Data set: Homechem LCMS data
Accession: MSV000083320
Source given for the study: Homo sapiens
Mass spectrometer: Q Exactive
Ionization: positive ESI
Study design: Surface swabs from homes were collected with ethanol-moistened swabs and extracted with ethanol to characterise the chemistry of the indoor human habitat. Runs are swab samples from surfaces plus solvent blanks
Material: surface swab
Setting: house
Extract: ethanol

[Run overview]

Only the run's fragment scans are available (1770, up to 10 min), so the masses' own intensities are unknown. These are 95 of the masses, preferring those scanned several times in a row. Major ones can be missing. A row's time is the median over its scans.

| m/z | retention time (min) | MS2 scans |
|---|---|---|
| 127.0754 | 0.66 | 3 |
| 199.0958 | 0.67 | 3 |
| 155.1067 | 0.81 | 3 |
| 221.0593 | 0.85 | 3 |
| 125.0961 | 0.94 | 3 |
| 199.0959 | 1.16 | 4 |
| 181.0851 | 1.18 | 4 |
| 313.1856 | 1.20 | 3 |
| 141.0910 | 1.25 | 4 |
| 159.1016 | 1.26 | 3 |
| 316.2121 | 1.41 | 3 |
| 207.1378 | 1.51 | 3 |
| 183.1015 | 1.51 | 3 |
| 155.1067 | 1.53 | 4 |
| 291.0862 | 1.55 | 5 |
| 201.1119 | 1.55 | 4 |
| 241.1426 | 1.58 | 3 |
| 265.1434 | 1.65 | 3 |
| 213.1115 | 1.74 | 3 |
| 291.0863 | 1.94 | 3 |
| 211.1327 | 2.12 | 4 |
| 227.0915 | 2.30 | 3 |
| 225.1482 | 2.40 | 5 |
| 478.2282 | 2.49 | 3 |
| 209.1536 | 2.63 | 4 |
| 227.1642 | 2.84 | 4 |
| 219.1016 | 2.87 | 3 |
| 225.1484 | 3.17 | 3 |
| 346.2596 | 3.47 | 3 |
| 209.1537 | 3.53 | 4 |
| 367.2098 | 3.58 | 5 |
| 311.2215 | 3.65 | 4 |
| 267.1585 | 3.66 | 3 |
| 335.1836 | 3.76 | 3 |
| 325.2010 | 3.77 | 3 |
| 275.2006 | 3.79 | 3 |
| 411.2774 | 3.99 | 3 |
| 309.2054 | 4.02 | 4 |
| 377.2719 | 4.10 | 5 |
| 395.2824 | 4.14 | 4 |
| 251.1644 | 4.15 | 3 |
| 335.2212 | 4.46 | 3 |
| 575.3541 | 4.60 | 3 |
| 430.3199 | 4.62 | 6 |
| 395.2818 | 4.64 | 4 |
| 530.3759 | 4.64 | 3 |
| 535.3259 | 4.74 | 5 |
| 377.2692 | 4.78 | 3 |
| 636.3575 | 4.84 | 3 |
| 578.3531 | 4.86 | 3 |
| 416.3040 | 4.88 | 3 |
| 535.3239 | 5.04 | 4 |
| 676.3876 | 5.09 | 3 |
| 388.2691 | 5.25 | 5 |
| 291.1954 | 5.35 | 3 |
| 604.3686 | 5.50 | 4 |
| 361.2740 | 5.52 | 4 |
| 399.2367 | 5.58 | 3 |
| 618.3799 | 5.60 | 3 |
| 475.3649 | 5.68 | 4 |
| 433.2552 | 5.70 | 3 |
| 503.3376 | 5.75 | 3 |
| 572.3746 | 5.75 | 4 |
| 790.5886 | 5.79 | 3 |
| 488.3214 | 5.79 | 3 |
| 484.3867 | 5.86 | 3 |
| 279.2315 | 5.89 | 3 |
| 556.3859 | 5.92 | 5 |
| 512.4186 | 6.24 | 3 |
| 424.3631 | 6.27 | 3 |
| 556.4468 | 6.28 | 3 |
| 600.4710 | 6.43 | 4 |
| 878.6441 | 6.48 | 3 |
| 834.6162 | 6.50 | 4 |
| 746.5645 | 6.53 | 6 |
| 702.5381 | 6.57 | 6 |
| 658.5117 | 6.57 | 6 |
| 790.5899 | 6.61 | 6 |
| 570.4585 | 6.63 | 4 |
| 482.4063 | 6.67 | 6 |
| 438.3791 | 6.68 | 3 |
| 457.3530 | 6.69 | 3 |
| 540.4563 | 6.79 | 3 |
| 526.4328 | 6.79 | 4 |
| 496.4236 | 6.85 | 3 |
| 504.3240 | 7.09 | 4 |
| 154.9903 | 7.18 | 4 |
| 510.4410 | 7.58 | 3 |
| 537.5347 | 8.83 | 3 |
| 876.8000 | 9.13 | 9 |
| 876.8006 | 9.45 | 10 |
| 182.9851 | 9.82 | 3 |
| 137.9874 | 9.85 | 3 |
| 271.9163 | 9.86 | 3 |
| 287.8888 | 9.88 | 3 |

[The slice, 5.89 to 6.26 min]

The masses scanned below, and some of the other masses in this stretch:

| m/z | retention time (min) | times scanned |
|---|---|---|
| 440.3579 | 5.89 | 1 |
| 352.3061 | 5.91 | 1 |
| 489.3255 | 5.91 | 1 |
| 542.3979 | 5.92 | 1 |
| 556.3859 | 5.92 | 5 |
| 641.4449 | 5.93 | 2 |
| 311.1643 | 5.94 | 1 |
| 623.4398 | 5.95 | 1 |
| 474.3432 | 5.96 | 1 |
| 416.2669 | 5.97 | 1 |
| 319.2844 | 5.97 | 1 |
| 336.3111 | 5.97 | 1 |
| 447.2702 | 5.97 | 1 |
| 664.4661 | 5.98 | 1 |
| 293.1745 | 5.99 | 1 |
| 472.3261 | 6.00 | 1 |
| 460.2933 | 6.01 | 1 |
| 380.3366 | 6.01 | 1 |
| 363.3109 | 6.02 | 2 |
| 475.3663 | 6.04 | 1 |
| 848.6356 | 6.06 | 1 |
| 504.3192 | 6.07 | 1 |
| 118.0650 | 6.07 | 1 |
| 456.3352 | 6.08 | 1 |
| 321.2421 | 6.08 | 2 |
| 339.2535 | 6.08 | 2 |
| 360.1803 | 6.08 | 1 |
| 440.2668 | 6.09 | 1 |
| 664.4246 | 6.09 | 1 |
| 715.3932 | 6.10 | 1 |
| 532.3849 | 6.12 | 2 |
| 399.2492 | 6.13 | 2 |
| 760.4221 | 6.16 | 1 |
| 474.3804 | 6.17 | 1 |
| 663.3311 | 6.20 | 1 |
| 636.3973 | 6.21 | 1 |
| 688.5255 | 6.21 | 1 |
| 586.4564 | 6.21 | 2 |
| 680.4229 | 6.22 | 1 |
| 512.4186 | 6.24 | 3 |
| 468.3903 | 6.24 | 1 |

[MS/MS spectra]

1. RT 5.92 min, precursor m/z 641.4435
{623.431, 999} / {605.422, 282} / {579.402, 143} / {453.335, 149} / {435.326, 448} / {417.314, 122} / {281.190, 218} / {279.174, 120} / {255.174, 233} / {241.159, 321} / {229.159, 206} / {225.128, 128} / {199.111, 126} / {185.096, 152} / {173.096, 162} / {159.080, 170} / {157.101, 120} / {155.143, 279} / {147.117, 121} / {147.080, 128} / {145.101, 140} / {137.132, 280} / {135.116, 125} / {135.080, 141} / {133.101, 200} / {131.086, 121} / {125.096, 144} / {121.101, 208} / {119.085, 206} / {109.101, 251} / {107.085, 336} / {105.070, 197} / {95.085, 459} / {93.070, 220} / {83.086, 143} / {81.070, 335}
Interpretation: Tentative composition C39H61O7+. This ion alone may not settle the call. (p = 0.68).
Fragment ions:
81.070 = C6H9+
83.086 = C6H11+
93.070 = C7H9+
95.085 = C7H11+
105.070 = C8H9+
107.085 = C8H11+
109.101 = C8H13+
119.085 = C9H11+
121.101 = C9H13+
125.096 = C8H13O+
131.086 = C10H11+
133.101 = C10H13+
135.080 = C9H11O+
135.116 = C10H15+
137.132 = C10H17+
145.101 = C11H13+
147.080 = C10H11O+
147.117 = C11H15+
155.143 = C10H19O+
157.101 = C12H13+
159.080 = C11H11O+
173.096 = C12H13O+
185.096 = C13H13O+
199.111 = C14H15O+
225.128 = C16H17O+
229.159 = C16H21O+
241.159 = C17H21O+
255.174 = C18H23O+
279.174 = C20H23O+
281.190 = C20H25O+
417.314 = C30H41O+
435.326 = C30H43O2+
453.335 = C30H45O3+ (C9H16O4 lost)
579.402 = C37H55O5+ (C2H6O2 lost)
605.422 = C39H57O5+ (2 H2O lost)
623.431 = C39H59O6+ (H2O lost)

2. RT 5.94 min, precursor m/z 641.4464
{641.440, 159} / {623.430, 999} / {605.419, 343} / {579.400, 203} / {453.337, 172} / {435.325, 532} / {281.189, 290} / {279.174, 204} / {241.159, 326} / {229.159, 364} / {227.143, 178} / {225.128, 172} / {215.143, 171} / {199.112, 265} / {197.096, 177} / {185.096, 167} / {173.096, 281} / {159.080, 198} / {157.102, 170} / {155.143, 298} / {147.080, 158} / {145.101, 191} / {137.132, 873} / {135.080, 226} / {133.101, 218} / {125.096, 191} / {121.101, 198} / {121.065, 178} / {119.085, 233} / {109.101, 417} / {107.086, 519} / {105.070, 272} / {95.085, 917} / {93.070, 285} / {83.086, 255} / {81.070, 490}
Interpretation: By mass alone: 157.102 C12H13+, 155.143 C10H19O+, 145.101 C11H13+, 137.132 C10H17+, 135.080 C9H11O+, 133.101 C10H13+, 121.101 C9H13+, 121.065 C8H9O+, 119.085 C9H11+, 109.101 C8H13+, 107.086 C8H11+, 105.070 C8H9+, 95.085 C7H11+, 93.070 C7H9+, 83.086 C6H11+, 81.070 C6H9+.

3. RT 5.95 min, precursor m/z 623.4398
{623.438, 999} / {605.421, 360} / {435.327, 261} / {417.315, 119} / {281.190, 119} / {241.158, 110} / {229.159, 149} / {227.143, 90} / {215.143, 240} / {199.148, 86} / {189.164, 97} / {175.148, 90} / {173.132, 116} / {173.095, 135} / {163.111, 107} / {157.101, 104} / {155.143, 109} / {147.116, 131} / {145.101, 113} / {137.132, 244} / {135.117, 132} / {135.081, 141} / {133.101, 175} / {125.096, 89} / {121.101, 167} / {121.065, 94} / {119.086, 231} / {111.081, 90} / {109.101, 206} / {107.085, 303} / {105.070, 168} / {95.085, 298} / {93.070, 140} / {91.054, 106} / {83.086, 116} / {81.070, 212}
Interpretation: By mass alone: 173.132 C13H17+, 163.111 C11H15O+, 157.101 C12H13+, 155.143 C10H19O+, 147.116 C11H15+, 145.101 C11H13+, 137.132 C10H17+, 135.117 C10H15+, 135.081 C9H11O+, 133.101 C10H13+, 125.096 C8H13O+, 121.101 C9H13+, 121.065 C8H9O+, 119.086 C9H11+, 111.081 C7H11O+, 109.101 C8H13+, 107.085 C8H11+, 105.070 C8H9+, 95.085 C7H11+, 93.070 C7H9+, 91.054 C7H7+, 83.086 C6H11+, 81.070 C6H9+.

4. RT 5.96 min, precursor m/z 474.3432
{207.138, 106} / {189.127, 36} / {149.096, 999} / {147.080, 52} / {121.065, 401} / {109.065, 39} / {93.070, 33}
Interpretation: Ranked ion formulas (unconfirmed): C25H48NO7+ 0.81; C26H52NO2S2+ 0.08. Under C25H48NO7+: assigned product ions: 207.138 C13H19O2+, 149.096 C10H13O+, 147.080 C10H11O+, 121.065 C8H9O+.

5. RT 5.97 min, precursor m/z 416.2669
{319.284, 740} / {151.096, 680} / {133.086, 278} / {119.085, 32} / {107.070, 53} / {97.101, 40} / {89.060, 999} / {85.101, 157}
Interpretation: Tentatively 2-[2-(2-dodecoxyethoxy)ethoxy]ethyl hydrogen sulfate, CCCCCCCCCCCCOCCOCCOCCOS(=O)(=O)O or a related isomer (C18H38O7S, [M+NH4]+). (p = 0.70). Likely class: Organic sulfuric acids and derivatives.
Fragment ions:
85.101 = C6H13+
89.060 = C4H9O2+
97.101 = C7H13+
107.070 = C4H11O3+
133.086 = C6H13O3+
151.096 = C6H15O4+
319.284 = C18H39O4+ (H3NO3S lost)

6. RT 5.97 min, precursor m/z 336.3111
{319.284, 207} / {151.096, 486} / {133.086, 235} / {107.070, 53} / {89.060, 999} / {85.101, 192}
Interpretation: Likely Triethylene Glycol Monododecyl Ether, CCCCCCCCCCCCOCCOCCOCCO or a close isomer (C18H38O4, [M+NH4]+). (p = 0.72).
Fragment ions:
85.101 = C6H13+
107.070 = C4H11O3+
151.096 = C6H15O4+ (C12H27N lost)
319.284 = C18H39O4+ (NH3 lost)

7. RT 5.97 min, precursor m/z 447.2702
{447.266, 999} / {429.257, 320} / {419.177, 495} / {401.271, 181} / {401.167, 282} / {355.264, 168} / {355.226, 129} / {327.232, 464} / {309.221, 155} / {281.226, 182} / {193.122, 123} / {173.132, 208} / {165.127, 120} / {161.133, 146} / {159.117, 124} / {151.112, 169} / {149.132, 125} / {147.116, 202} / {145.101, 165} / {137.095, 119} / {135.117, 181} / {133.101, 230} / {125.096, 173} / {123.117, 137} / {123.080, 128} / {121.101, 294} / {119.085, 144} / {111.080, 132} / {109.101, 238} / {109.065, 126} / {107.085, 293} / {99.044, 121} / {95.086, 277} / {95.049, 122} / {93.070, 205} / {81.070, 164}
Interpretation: By mass alone: 173.132 C13H17+, 165.127 C11H17O+, 161.133 C12H17+, 159.117 C12H15+, 151.112 C10H15O+, 149.132 C11H17+, 145.101 C11H13+, 135.117 C10H15+, 133.101 C10H13+, 125.096 C8H13O+, 123.117 C9H15+, 123.080 C8H11O+, 121.101 C9H13+, 119.085 C9H11+, 111.080 C7H11O+, 109.101 C8H13+, 109.065 C7H9O+, 107.085 C8H11+, 99.044 C5H7O2+, 95.086 C7H11+, 95.049 C6H7O+, 93.070 C7H9+, 81.070 C6H9+.

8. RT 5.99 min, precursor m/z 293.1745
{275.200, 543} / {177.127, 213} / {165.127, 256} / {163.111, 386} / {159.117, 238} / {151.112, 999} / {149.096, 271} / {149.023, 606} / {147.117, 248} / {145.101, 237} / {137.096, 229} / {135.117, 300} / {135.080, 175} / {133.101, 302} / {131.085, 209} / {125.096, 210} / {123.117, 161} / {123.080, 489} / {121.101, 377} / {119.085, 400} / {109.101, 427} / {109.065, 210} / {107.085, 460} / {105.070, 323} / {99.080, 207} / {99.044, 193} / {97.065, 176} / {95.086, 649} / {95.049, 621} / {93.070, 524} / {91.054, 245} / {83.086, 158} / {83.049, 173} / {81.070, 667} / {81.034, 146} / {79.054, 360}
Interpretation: Likely formula C17H24O4 ([M+H]+, ion C17H25O4+). (p = 0.76).
Fragment ions:
79.054 = C6H7+
81.034 = C5H5O+
81.070 = C6H9+
83.049 = C5H7O+
83.086 = C6H11+
91.054 = C7H7+
93.070 = C7H9+
95.049 = C6H7O+ (C11H18O3 lost)
95.086 = C7H11+ (C10H14O4 lost)
97.065 = C6H9O+ (C11H16O3 lost)
99.044 = C5H7O2+ (C12H18O2 lost)
99.080 = C6H11O+ (C11H14O3 lost)
105.070 = C8H9+ (C9H16O4 lost)
107.085 = C8H11+ (C9H14O4 lost)
109.065 = C7H9O+ (C10H16O3 lost)
109.101 = C8H13+ (C9H12O4 lost)
119.085 = C9H11+ (C8H14O4 lost)
121.101 = C9H13+ (C8H12O4 lost)
123.080 = C8H11O+ (C9H14O3 lost)
123.117 = C9H15+ (C8H10O4 lost)
125.096 = C8H13O+ (C9H12O3 lost)
131.085 = C10H11+ (C7H14O4 lost)
133.101 = C10H13+ (C7H12O4 lost)
135.080 = C9H11O+ (C8H14O3 lost)
135.117 = C10H15+ (C7H10O4 lost)
137.096 = C9H13O+ (C8H12O3 lost)
145.101 = C11H13+ (C6H12O4 lost)
147.117 = C11H15+ (C6H10O4 lost)
149.023 = C8H5O3+ (C9H20O lost)
149.096 = C10H13O+ (C7H12O3 lost)
151.112 = C10H15O+ (C7H10O3 lost)
159.117 = C12H15+ (C5H10O4 lost)
163.111 = C11H15O+ (C6H10O3 lost)
165.127 = C11H17O+ (C6H8O3 lost)
177.127 = C12H17O+ (C5H8O3 lost)

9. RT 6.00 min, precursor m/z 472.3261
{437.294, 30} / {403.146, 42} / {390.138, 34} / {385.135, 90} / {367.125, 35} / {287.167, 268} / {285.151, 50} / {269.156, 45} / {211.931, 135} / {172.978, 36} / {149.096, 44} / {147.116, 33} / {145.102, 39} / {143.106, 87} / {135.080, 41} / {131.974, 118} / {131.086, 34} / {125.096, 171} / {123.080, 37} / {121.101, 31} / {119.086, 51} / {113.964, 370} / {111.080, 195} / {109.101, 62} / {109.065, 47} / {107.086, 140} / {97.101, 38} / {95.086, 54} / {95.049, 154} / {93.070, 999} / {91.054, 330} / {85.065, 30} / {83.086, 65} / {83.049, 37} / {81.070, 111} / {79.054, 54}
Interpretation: Tentative composition C25H46NO7+. (p = 0.62).
Fragment ions:
79.054 = C6H7+
81.070 = C6H9+
83.086 = C6H11+
91.054 = C7H7+
93.070 = C7H9+
95.049 = C6H7O+
95.086 = C7H11+
107.086 = C8H11+
109.065 = C7H9O+
109.101 = C8H13+
111.080 = C7H11O+
119.086 = C9H11+
125.096 = C8H13O+
135.080 = C9H11O+
143.106 = C8H15O2+
149.096 = C10H13O+

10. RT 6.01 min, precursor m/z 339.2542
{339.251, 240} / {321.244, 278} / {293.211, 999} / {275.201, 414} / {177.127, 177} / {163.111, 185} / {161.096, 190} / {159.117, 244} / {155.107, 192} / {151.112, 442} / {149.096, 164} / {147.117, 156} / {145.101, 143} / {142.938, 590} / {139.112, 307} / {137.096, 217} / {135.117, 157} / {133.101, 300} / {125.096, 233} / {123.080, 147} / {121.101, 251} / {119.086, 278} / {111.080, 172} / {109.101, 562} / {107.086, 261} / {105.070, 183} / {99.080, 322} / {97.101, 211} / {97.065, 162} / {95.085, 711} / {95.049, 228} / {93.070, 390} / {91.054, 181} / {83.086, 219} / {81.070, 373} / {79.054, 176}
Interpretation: A weak lead: FA 18:3;O2 ethyl ester, C20H34O4, [M+H]+. (p = 0.51).
Fragment ions:
79.054 = C6H7+
81.070 = C6H9+
83.086 = C6H11+
91.054 = C7H7+
93.070 = C7H9+
95.049 = C6H7O+
95.085 = C7H11+
97.065 = C6H9O+
97.101 = C7H13+
99.080 = C6H11O+
105.070 = C8H9+
107.086 = C8H11+
109.101 = C8H13+
111.080 = C7H11O+
119.086 = C9H11+
121.101 = C9H13+
123.080 = C8H11O+
125.096 = C8H13O+
133.101 = C10H13+
135.117 = C10H15+
137.096 = C9H13O+
139.112 = C9H15O+
145.101 = C11H13+
147.117 = C11H15+ (C9H20O4 lost)
149.096 = C10H13O+ (C10H22O3 lost)
151.112 = C10H15O+ (C10H20O3 lost)
155.107 = C9H15O2+ (C11H20O2 lost)
159.117 = C12H15+
161.096 = C11H13O+
163.111 = C11H15O+ (C9H20O3 lost)
177.127 = C12H17O+ (C8H18O3 lost)
275.201 = C18H27O2+
293.211 = C18H29O3+ (C2H6O lost)
339.251 = C20H35O4+ precursor

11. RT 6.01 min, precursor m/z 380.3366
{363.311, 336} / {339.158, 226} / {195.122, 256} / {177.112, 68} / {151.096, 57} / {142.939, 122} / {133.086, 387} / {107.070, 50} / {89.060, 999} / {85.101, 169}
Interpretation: Likely 3,6,9,12-Tetraoxatetracosan-1-ol, CCCCCCCCCCCCOCCOCCOCCOCCO or a close isomer (C20H42O5, [M+NH4]+). (p = 0.81).
Fragment ions:
85.101 = C6H13+
107.070 = C4H11O3+
151.096 = C6H15O4+
195.122 = C8H19O5+ (C12H27N lost)
363.311 = C20H43O5+ (NH3 lost)

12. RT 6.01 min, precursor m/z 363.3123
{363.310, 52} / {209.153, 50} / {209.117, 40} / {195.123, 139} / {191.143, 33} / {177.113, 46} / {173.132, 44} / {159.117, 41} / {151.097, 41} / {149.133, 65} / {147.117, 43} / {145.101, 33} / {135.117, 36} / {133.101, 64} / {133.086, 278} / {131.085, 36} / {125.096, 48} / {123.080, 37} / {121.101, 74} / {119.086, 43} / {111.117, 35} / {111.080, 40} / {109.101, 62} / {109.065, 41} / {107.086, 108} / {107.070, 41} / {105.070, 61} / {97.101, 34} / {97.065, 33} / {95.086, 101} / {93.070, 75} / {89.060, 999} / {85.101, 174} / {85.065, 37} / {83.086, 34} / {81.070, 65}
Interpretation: Comes out with scan 11, and together they fit one molecule, C20H42O5, as [M+NH4]+ there and [M+H]+ here. Tentatively 3,6,9,12-Tetraoxatetracosan-1-ol, CCCCCCCCCCCCOCCOCCOCCOCCO or a related isomer (C20H42O5, [M+H]+). (p = 0.56). Likely class: Organooxygen compounds.
Ranked candidates for C20H42O5 [M+H]+:
3,6,9,12-Tetraoxatetracosan-1-ol, CCCCCCCCCCCCOCCOCCOCCOCCO, p=0.29
2-[2-[2-[2-(3-methylundecoxy)ethoxy]ethoxy]ethoxy]ethanol, CCCCCCCCC(C)CCOCCOCCOCCOCCO, p=0.03
something else, p=0.68
Fragment ions:
81.070 = C6H9+
85.101 = C6H13+
93.070 = C7H9+
95.086 = C7H11+
105.070 = C8H9+
107.070 = C4H11O3+
107.086 = C8H11+
109.065 = C7H9O+
109.101 = C8H13+
111.080 = C7H11O+
119.086 = C9H11+
121.101 = C9H13+
125.096 = C8H13O+
133.101 = C10H13+
147.117 = C11H15+
149.133 = C11H17+
151.097 = C6H15O4+
159.117 = C12H15+
173.132 = C13H17+
195.123 = C8H19O5+ (C12H24 lost)
363.310 = C20H43O5+ precursor

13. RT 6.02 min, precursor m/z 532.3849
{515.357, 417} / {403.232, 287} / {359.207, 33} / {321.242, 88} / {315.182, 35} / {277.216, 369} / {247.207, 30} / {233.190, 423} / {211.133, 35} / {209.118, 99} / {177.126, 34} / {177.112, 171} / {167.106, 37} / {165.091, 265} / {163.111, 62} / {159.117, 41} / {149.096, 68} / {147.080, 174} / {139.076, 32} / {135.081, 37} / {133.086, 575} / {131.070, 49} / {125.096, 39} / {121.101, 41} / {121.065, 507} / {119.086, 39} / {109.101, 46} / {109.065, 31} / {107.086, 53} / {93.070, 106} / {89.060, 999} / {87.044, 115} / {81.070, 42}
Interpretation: Likely CC(C)(C)CC(C)(C)c1ccc(OCCOCCOCCOCCOCCOCCOCCO)cc1 (C28H50O8, [M+NH4]+). (p = 0.71). Likely class: Benzene and substituted derivatives.
Ranked candidates for C28H50O8 [M+NH4]+:
CC(C)(C)CC(C)(C)c1ccc(OCCOCCOCCOCCOCCOCCOCCO)cc1, p=0.71
something else, p=0.29
Fragment ions:
81.070 = C6H9+
87.044 = C4H7O2+
93.070 = C7H9+
107.086 = C8H11+
109.101 = C8H13+
121.065 = C8H9O+
121.101 = C9H13+
131.070 = C6H11O3+
147.080 = C10H11O+
149.096 = C10H13O+
159.117 = C12H15+
163.111 = C11H15O+
165.091 = C10H13O2+
209.118 = C12H17O3+
233.190 = C16H25O+
277.216 = C18H29O2+
403.232 = C20H35O8+ (C8H19N lost)
515.357 = C28H51O8+ (NH3 lost)

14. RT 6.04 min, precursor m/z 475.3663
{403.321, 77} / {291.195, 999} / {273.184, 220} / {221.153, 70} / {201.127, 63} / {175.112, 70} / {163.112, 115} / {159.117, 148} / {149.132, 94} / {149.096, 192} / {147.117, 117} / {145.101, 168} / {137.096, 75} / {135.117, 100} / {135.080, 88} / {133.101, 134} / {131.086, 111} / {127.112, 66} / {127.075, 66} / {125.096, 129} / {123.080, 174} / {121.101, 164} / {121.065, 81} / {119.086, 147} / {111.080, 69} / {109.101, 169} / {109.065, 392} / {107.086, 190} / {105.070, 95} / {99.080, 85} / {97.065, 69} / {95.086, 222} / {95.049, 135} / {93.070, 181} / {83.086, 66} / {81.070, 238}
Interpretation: By mass alone: 163.112 C11H15O+, 159.117 C12H15+, 149.132 C11H17+, 149.096 C10H13O+, 147.117 C11H15+, 145.101 C11H13+, 137.096 C9H13O+, 135.117 C10H15+, 135.080 C9H11O+, 133.101 C10H13+, 131.086 C10H11+, 127.112 C8H15O+, 127.075 C7H11O2+, 125.096 C8H13O+, 123.080 C8H11O+, 121.101 C9H13+, 121.065 C8H9O+, 119.086 C9H11+, 111.080 C7H11O+, 109.101 C8H13+, 109.065 C7H9O+, 107.086 C8H11+, 105.070 C8H9+, 99.080 C6H11O+, 97.065 C6H9O+, 95.086 C7H11+, 95.049 C6H7O+, 93.070 C7H9+, 83.086 C6H11+, 81.070 C6H9+.

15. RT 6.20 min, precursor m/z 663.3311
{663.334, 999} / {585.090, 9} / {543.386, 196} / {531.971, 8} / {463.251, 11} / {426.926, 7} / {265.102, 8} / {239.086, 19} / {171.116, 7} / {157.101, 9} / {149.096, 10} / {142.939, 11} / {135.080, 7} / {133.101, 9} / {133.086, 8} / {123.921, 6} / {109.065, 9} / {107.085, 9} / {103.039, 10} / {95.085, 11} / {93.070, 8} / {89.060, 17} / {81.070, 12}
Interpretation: By mass alone: 149.096 C10H13O+, 103.039 C4H7O3+, 95.085 C7H11+, 89.060 C4H9O2+, 81.070 C6H9+.

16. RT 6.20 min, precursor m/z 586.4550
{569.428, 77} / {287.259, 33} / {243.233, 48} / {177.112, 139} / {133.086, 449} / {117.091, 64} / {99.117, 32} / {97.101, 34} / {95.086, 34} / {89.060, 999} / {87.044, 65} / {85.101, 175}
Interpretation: Tentatively CCCCCCCCCCCOCCOCCOCCOCCOCCOCCOCCOCCOCCO or a related isomer (C29H60O10, [M+NH4]+). (p = 0.69).
Fragment ions:
85.101 = C6H13+
87.044 = C4H7O2+
89.060 = C4H9O2+
117.091 = C6H13O2+
133.086 = C6H13O3+
177.112 = C8H17O4+
243.233 = C15H31O2+

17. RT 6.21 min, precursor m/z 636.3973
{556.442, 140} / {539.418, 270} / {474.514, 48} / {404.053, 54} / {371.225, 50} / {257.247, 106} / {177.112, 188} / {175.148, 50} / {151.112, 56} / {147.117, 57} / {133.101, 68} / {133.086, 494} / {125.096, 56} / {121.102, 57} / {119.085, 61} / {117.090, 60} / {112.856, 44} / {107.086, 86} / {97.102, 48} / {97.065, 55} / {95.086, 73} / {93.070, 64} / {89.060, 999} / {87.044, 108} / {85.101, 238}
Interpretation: Tentatively CCCCCCCCCCCCOCCOCCOCCOCCOCCOCCOCCOCCOS(=O)(=O)O or a related isomer (C28H58O12S, [M+NH4]+). (p = 0.70).
Fragment ions:
85.101 = C6H13+
87.044 = C4H7O2+
89.060 = C4H9O2+
93.070 = C7H9+
95.086 = C7H11+
97.065 = C6H9O+
97.102 = C7H13+
107.086 = C8H11+
117.090 = C6H13O2+
119.085 = C9H11+
121.102 = C9H13+
125.096 = C8H13O+
133.086 = C6H13O3+
133.101 = C10H13+
147.117 = C11H15+
151.112 = C10H15O+
175.148 = C13H19+
177.112 = C8H17O4+
257.247 = C16H33O2+

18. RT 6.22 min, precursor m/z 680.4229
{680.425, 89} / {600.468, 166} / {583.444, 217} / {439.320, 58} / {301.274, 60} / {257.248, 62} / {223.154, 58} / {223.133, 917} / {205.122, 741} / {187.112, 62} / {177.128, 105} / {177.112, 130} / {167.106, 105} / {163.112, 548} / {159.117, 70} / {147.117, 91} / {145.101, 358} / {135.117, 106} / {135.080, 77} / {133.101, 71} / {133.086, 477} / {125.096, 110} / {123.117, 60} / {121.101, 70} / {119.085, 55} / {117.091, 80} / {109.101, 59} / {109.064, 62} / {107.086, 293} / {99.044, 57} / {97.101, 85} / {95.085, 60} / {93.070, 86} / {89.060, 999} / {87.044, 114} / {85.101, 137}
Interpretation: Likely formula C30H62O13S ([M+NH4]+, ion C30H66NO13S+). A better scan would help confirm this. (p = 0.70).
Ranked candidates for C30H62O13S [M+NH4]+:
CCCCCCCCCCCCOCCOCCOCCOCCOCCOCCOCCOCCOCCOS(=O)(=O)O, p=0.35
something else, p=0.65
Fragment ions:
85.101 = C6H13+
87.044 = C4H7O2+
89.060 = C4H9O2+
93.070 = C7H9+
95.085 = C7H11+
97.101 = C7H13+
99.044 = C5H7O2+
107.086 = C8H11+
109.064 = C7H9O+
109.101 = C8H13+
117.091 = C6H13O2+
119.085 = C9H11+
121.101 = C9H13+
123.117 = C9H15+
125.096 = C8H13O+
133.086 = C6H13O3+
133.101 = C10H13+
135.080 = C9H11O+
135.117 = C10H15+
145.101 = C11H13+
147.117 = C11H15+
159.117 = C12H15+
163.112 = C11H15O+
167.106 = C10H15O2+
177.112 = C8H17O4+
177.128 = C12H17O+
187.112 = C13H15O+
205.122 = C13H17O2+
223.133 = C13H19O3+
223.154 = C10H23O5+
257.248 = C16H33O2+
301.274 = C18H37O3+
680.425 = C30H66NO13S+ precursor

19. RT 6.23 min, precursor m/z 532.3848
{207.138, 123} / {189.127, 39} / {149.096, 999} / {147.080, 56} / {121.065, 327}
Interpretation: Likely formula C28H50O8 ([M+NH4]+, ion C28H54NO8+). A better scan would help confirm this. (p = 0.84).
Ranked candidates for C28H50O8 [M+NH4]+:
CC(C)(C)CC(C)(C)c1ccc(OCCOCCOCCOCCOCCOCCOCCO)cc1, p=0.38
CCCCCCCCc1ccccc1OCCOCCOCCOCCOCCOCCOCCO, p=0.03
something else, p=0.59
Fragment ions:
121.065 = C8H9O+
147.080 = C10H11O+
149.096 = C10H13O+
207.138 = C13H19O2+

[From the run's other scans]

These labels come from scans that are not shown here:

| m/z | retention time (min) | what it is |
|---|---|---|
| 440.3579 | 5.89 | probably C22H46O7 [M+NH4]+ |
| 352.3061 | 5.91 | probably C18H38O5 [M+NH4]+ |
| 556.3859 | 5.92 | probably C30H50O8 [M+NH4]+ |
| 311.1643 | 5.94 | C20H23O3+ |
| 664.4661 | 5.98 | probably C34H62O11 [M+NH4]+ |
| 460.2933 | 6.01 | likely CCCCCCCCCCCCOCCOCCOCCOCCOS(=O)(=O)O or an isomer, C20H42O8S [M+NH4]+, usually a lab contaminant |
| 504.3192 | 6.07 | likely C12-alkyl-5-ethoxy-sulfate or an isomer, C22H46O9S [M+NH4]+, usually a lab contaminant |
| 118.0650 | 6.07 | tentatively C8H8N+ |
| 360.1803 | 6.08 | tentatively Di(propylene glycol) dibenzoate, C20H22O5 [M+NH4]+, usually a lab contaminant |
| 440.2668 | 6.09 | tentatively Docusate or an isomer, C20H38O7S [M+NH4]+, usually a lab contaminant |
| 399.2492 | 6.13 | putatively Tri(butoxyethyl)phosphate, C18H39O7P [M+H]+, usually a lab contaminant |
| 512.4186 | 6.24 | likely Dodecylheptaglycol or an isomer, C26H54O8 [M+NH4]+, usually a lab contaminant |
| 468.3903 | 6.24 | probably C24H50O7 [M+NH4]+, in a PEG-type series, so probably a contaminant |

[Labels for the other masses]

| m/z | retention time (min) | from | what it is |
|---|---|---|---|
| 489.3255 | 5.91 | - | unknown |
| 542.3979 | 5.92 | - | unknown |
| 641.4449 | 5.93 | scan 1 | tentatively C39H61O7+ |
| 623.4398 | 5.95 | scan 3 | unknown |
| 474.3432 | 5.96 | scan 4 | unknown |
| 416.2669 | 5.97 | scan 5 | tentatively 2-[2-(2-dodecoxyethoxy)ethoxy]ethyl hydrogen sulfate or an isomer, C18H38O7S [M+NH4]+, usually a lab contaminant |
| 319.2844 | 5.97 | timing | probably [M+H]+ of the molecule that gives 336.3111 (likely Triethylene Glycol Monododecyl Ether or an isomer), usually a lab contaminant |
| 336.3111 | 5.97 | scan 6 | likely Triethylene Glycol Monododecyl Ether or an isomer, C18H38O4 [M+NH4]+, usually a lab contaminant |
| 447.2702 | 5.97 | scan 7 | unknown |
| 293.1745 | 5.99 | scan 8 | probably C17H24O4 [M+H]+ |
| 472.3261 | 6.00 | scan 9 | tentatively C25H46NO7+ |
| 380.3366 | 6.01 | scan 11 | likely 3,6,9,12-Tetraoxatetracosan-1-ol or an isomer, C20H42O5 [M+NH4]+, usually a lab contaminant |
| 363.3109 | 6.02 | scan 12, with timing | probably [M+H]+ of the molecule that gives 380.3366 (likely 3,6,9,12-Tetraoxatetracosan-1-ol or an isomer), usually a lab contaminant |
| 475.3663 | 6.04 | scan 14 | unknown |
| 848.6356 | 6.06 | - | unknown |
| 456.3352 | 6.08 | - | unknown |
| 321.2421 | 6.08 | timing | probably [M+H-H2O]+ of the molecule that gives 339.2535 (tentatively FA 18:3;O2 ethyl ester) |
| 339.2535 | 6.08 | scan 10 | tentatively FA 18:3;O2 ethyl ester, C20H34O4 [M+H]+ |
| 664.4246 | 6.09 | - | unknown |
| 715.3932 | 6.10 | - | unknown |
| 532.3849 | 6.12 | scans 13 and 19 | likely CC(C)(C)CC(C)(C)c1ccc(OCCOCCOCCOCCOCCOCCOCCO)cc1, C28H50O8 [M+NH4]+, usually a lab contaminant |
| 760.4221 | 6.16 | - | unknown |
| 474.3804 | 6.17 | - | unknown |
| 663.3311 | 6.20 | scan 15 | unknown |
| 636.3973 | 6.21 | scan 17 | tentatively CCCCCCCCCCCCOCCOCCOCCOCCOCCOCCOCCOCCOS(=O)(=O)O or an isomer, C28H58O12S [M+NH4]+, usually a lab contaminant |
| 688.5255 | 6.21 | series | likely a PEG-type polymer or detergent, one of a series with steps of C2H4O |
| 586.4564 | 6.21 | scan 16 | tentatively CCCCCCCCCCCOCCOCCOCCOCCOCCOCCOCCOCCOCCO or an isomer, C29H60O10 [M+NH4]+, usually a lab contaminant |
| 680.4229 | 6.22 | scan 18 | probably C30H62O13S [M+NH4]+ |

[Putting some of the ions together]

- At 5.97 min, 2 masses probably come from one molecule, likely Triethylene Glycol Monododecyl Ether or an isomer (C18H38O4), usually a lab contaminant: 336.3111 [M+NH4]+ and 319.2844 [M+H]+.
- At 6.01 min, 2 masses probably come from one molecule, likely 3,6,9,12-Tetraoxatetracosan-1-ol or an isomer (C20H42O5), usually a lab contaminant: 380.3366 [M+NH4]+ and 363.3109 [M+H]+.
- At 6.08 min, 2 masses probably come from one molecule, tentatively FA 18:3;O2 ethyl ester (C20H34O4): 339.2535 [M+H]+ and 321.2421 [M+H-H2O]+.